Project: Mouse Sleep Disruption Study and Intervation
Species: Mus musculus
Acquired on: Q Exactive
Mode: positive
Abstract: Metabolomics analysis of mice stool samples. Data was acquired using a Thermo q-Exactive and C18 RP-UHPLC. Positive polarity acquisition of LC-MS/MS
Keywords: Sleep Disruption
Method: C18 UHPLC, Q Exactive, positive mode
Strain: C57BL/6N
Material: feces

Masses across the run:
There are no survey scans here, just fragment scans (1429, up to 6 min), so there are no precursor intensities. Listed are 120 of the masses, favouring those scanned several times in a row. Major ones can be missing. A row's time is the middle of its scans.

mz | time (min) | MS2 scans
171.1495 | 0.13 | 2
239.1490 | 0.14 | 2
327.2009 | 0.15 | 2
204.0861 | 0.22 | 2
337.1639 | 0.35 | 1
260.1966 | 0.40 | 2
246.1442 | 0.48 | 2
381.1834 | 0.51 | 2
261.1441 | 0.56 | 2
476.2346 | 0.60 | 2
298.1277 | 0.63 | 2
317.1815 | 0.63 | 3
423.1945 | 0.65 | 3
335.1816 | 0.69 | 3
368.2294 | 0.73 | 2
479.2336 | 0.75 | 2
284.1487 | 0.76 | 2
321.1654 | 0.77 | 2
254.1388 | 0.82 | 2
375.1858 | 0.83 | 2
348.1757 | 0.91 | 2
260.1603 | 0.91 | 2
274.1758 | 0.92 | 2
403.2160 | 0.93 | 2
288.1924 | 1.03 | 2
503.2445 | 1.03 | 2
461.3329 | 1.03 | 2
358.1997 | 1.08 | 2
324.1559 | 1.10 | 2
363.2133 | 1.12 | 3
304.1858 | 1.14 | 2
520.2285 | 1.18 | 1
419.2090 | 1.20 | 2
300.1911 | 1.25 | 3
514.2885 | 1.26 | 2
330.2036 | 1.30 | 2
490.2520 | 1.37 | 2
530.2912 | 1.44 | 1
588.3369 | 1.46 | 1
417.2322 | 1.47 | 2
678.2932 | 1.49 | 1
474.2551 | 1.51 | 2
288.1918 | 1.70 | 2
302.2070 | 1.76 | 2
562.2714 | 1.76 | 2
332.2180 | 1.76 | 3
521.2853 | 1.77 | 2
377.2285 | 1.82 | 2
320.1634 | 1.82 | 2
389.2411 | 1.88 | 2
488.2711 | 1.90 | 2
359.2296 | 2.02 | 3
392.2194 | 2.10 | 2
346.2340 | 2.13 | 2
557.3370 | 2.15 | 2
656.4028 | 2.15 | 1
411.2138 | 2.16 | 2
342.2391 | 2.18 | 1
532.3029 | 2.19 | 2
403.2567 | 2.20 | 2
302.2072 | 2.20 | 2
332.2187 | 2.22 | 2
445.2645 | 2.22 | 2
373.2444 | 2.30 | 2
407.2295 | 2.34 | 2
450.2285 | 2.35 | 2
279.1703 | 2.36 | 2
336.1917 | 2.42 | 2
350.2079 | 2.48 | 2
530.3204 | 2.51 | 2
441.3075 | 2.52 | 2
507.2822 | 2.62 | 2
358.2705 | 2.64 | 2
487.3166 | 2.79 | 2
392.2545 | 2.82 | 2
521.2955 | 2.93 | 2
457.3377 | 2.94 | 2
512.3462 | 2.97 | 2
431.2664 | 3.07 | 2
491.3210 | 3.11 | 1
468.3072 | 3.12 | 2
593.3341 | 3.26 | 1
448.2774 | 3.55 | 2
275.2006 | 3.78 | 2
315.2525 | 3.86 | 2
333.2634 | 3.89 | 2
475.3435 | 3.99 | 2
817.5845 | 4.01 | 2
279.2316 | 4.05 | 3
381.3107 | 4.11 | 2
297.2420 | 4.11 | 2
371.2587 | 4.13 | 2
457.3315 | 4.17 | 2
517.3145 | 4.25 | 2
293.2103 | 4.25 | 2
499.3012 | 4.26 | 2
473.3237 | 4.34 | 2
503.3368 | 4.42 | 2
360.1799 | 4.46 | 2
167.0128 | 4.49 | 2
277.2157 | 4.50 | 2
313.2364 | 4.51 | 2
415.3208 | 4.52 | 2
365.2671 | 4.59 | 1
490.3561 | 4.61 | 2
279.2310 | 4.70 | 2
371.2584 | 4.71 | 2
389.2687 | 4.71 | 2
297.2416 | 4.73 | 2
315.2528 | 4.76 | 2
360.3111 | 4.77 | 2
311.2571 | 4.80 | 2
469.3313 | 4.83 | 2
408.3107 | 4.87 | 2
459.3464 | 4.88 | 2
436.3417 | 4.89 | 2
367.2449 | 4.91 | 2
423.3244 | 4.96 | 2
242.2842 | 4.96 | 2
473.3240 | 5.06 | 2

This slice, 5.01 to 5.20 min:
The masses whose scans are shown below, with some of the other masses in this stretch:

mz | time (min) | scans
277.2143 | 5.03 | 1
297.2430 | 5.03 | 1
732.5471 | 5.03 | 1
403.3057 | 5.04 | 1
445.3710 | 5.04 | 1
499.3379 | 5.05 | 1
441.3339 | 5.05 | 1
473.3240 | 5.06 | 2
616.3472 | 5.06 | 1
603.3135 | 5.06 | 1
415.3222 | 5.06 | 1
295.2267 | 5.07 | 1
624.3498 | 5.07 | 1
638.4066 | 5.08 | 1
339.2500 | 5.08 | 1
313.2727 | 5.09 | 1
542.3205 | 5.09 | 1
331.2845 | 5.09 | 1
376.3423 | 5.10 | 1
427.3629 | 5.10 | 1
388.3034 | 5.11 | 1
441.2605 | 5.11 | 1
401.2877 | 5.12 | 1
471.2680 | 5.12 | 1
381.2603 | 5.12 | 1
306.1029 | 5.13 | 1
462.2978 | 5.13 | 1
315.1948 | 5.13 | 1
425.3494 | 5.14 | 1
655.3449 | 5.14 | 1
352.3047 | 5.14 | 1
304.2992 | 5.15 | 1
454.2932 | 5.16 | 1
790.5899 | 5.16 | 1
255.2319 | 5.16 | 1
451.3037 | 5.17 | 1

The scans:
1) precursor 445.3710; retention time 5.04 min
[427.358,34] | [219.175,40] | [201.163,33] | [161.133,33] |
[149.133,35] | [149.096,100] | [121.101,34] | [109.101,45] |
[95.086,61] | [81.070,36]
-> Ion C29H49O3+, likely [M+H]+ of C29H48O3; structure open.
Fragment ions:
427.358 = C29H47O2+ (H2O lost)
219.175 = C15H23O+
201.163 = C15H21+
161.133 = C12H17+
149.133 = C11H17+
149.096 = C10H13O+
121.101 = C9H13+
109.101 = C8H13+
95.086 = C7H11+
81.070 = C6H9+

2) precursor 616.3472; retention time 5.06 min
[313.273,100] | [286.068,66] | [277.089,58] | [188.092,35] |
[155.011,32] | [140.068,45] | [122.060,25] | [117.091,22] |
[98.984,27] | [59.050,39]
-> Ion C27H55NO12P+, likely [M+H]+ of C27H54NO12P; structure open.
Fragment ions:
313.273 = C19H37O3+
286.068 = C8H17NO8P+
188.092 = C8H14NO4+
155.011 = C3H8O5P+
122.060 = C7H8NO+
117.091 = C6H13O2+
98.984 = H4O4P+
59.050 = C3H7O+

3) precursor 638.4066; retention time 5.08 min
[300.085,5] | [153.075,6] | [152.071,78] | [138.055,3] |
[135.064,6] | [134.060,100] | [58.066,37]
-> The ion is C38H56NO7+.
Fragment ions:
152.071 = C8H10NO2+
134.060 = C8H8NO+
58.066 = C3H8N+

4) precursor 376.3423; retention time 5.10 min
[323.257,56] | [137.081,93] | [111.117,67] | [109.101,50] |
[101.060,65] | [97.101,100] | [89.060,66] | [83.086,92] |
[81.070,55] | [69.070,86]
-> Ion C21H46NO4+, likely [M+NH4]+ of C21H42O4; structure open.
Fragment ions:
137.081 = C5H13O4+
111.117 = C8H15+
109.101 = C8H13+
101.060 = C5H9O2+
97.101 = C7H13+
83.086 = C6H11+
81.070 = C6H9+
69.070 = C5H9+

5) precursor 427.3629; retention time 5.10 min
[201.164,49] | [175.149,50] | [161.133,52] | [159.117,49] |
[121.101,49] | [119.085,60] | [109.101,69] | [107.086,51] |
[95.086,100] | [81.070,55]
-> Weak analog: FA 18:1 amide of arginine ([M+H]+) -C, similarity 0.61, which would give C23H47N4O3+. Ranked ion formulas (unconfirmed): C23H47N4O3+, score 0.76. The first would be C23H46N4O3 as [M+H]+. If C23H47N4O3+: assigned ions: 201.164 C15H21+, 175.149 C13H19+, 161.133 C12H17+, 159.117 C12H15+, 121.101 C9H13+, 119.085 C9H11+, 109.101 C8H13+, 107.086 C8H11+, 95.086 C7H11+, 81.070 C6H9+.

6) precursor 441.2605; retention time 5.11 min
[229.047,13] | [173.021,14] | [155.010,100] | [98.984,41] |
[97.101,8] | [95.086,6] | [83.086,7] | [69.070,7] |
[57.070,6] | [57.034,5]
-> A weak lead: LPG O-14:1, C20H41O8P, [M+H]+.
Fragment ions:
229.047 = C6H14O7P+
173.021 = C3H10O6P+
155.010 = C3H8O5P+
98.984 = H4O4P+
97.101 = C7H13+
95.086 = C7H11+
83.086 = C6H11+
69.070 = C5H9+
57.070 = C4H9+
57.034 = C3H5O+

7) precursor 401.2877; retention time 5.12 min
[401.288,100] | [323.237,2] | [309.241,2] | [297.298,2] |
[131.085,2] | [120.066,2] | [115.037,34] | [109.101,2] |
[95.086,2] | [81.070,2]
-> Ion C20H42NaO6+, likely [M+Na]+ of C20H42O6; structure open.
Fragment ions:
401.288 = C20H42NaO6+ precursor
131.085 = C10H11+
115.037 = C3H8NaO3+
109.101 = C8H13+
95.086 = C7H11+
81.070 = C6H9+

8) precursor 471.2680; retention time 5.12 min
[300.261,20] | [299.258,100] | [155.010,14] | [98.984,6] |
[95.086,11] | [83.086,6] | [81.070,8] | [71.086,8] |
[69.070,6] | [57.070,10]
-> Lipid LPG 15:0 (C21H43O9P, [M+H]+); chains and positions are not fixed.
Fragment ions:
299.258 = C18H35O3+ (C3H9O6P lost)
155.010 = C3H8O5P+
98.984 = H4O4P+
95.086 = C7H11+
83.086 = C6H11+
81.070 = C6H9+
71.086 = C5H11+
69.070 = C5H9+
57.070 = C4H9+

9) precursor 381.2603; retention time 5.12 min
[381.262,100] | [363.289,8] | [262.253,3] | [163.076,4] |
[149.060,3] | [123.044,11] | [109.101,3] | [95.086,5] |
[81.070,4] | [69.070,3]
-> The ion is C20H38NaO5+. This ion alone may not settle the call.
Fragment ions:
381.262 = C20H38NaO5+ precursor
163.076 = C10H11O2+
149.060 = C9H9O2+
123.044 = C7H7O2+
109.101 = C8H13+
95.086 = C7H11+
81.070 = C6H9+
69.070 = C5H9+

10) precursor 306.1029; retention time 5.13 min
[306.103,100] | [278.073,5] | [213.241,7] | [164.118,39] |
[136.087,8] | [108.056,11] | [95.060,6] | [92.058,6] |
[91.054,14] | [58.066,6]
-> Level 3: C11H20N3O3PS | [M+H]+ | CCN(CC)c1nc(C)cc(OP(=S)(OC)OC)n1 or isomer.
Fragment ions:
306.103 = C11H21N3O3PS+ precursor
278.073 = C9H17N3O3PS+ (C2H4 lost)
164.118 = C9H14N3+ (C2H7O3PS lost)
136.087 = C7H10N3+ (C4H11O3PS lost)
108.056 = C5H6N3+ (C6H15O3PS lost)
95.060 = C5H7N2+

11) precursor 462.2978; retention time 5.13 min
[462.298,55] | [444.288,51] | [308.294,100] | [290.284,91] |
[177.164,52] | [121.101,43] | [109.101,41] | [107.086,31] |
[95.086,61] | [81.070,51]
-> Likely the lipid LPE O-18:3 (C23H44NO6P, [M+H]+). This scan alone may not settle the call.
Fragment ions:
462.298 = C23H45NO6P+ precursor
444.288 = C23H43NO5P+ (H2O lost)
308.294 = C20H38NO+ (C3H7O5P lost)
290.284 = C20H36N+ (C3H9O6P lost)
177.164 = C13H21+
121.101 = C9H13+
109.101 = C8H13+
107.086 = C8H11+
95.086 = C7H11+
81.070 = C6H9+

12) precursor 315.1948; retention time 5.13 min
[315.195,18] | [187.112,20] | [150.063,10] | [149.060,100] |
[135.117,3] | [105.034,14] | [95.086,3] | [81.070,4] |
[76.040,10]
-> Ion C20H27O3+, likely [M+H]+ of C20H26O3; structure open.
Chance of each structure for C20H26O3 [M+H]+:
CC(C)c1ccc2c(c1)C(=O)CC1C(C)(C(=O)O)CCCC21C 0.25
CC(C)c1ccc2c(c1)C(=O)CC1C(C)(OC=O)CCCC21C 0.12
C=C(CO)c1ccc2c(c1)CCC1C(C)(C(=O)O)CCCC21C 0.07
Estradiol acetate, CC(=O)Oc1ccc2c(c1)CCC1C2CCC2(C)C(O)CCC12 0.05
CC(C)c1c(O)ccc2c1C=CC1C(C)(C(=O)O)CCCC21C 0.03
something else 0.48
Fragment ions:
315.195 = C20H27O3+ precursor
187.112 = C13H15O+ (C7H12O2 lost)
149.060 = C9H9O2+ (C11H18O lost)
105.034 = C7H5O+

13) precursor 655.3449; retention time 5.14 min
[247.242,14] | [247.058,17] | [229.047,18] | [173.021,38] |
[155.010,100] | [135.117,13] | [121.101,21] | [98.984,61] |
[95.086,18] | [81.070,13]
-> Best ion formula, uncertain: C35H52NaO10+. This ion alone may not settle the call.
Fragment ions:
247.242 = C18H31+
247.058 = C11H12NaO5+
229.047 = C11H10NaO4+
173.021 = C8H6NaO3+
135.117 = C10H15+
121.101 = C9H13+
95.086 = C7H11+
81.070 = C6H9+

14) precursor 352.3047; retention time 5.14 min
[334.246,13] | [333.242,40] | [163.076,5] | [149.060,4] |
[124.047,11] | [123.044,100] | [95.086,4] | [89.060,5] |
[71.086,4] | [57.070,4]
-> Best ion formula, uncertain: C18H42NO5+. This scan alone may not settle the call.

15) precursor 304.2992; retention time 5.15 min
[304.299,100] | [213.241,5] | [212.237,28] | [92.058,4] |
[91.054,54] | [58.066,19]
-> Likely Benzododecinium, CCCCCCCCCCCC[N+](C)(C)Cc1ccccc1 or a close isomer (C21H38N, [M]+).
Fragment ions:
304.299 = C21H38N+ precursor
212.237 = C14H30N+ (C7H8 lost)
91.054 = C7H7+
58.066 = C3H8N+

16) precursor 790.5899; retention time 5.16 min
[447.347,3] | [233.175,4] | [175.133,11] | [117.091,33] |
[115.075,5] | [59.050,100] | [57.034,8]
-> Likely CC(O)COC(C)COC(C)COC(C)COC(C)COC(C)COC(C)COC(C)COC(C)COC(C)COC(C)COC(C)COC(C)CO (C39H80O14, [M+NH4]+).
Chance of each structure for C39H80O14 [M+NH4]+:
CC(O)COC(C)COC(C)COC(C)COC(C)COC(C)COC(C)COC(C)COC(C)COC(C)COC(C)COC(C)COC(C)CO 0.77
something else 0.23
Fragment ions:
175.133 = C9H19O3+
117.091 = C6H13O2+
115.075 = C6H11O2+
59.050 = C3H7O+
57.034 = C3H5O+

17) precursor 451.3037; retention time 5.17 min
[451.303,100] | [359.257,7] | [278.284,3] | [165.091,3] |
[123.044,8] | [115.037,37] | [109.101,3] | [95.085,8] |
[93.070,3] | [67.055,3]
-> Ion C24H44NaO6+, likely [M+Na]+ of C24H44O6; structure open.
Fragment ions:
451.303 = C24H44NaO6+ precursor
165.091 = C10H13O2+
123.044 = C7H7O2+
115.037 = C3H8NaO3+
109.101 = C8H13+
95.085 = C7H11+
93.070 = C7H9+
67.055 = C5H7+

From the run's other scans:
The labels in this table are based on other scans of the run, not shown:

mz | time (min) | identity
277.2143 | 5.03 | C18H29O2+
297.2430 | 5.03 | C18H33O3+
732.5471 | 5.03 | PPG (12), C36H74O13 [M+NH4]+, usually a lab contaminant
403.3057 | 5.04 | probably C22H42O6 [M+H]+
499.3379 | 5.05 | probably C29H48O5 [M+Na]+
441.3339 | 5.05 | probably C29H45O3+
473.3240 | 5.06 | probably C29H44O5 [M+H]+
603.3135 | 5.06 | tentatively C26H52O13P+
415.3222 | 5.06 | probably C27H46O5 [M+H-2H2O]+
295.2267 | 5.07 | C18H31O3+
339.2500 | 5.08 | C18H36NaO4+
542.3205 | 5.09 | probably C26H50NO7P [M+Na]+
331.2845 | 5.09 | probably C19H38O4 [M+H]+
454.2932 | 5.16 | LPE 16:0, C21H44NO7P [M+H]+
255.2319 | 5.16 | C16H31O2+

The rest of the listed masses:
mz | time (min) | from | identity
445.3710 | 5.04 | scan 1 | probably C29H48O3 [M+H]+
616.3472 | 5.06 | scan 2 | probably C27H54NO12P [M+H]+
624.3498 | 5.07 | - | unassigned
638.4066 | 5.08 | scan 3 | C38H56NO7+
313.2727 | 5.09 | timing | probably [M+H-H2O]+ of the molecule that gives 331.2845 (C19H38O4)
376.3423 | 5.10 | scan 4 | probably C21H42O4 [M+NH4]+
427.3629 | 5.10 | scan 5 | unassigned
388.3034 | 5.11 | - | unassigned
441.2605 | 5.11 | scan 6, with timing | tentatively LPG O-14:1, C20H41O8P [M+H]+, though it may just be [M+K]+ of the molecule that gives 403.3057 (C22H42O6)
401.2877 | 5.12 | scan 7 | probably C20H42O6 [M+Na]+
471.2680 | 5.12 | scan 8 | LPG 15:0, C21H43O9P [M+H]+
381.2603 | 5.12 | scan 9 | probably C20H38NaO5+
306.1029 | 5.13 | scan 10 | tentatively CCN(CC)c1nc(C)cc(OP(=S)(OC)OC)n1 or an isomer, C11H20N3O3PS [M+H]+
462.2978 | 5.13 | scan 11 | likely LPE O-18:3, C23H44NO6P [M+H]+
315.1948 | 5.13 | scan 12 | probably C20H26O3 [M+H]+
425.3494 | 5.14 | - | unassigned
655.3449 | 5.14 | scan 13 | tentatively C35H52NaO10+
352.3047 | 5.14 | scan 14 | tentatively C18H42NO5+
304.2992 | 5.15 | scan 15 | likely Benzododecinium or an isomer, C21H38N [M]+, usually a lab contaminant
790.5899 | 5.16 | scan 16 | likely CC(O)COC(C)COC(C)COC(C)COC(C)COC(C)COC(C)COC(C)COC(C)COC(C)COC(C)COC(C)COC(C)CO, C39H80O14 [M+NH4]+, usually a lab contaminant
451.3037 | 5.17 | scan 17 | probably C24H44O6 [M+Na]+

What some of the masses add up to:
- At 5.09 min, 2 masses probably come from one molecule, C19H38O4: 331.2845 [M+H]+ and 313.2727 [M+H-H2O]+.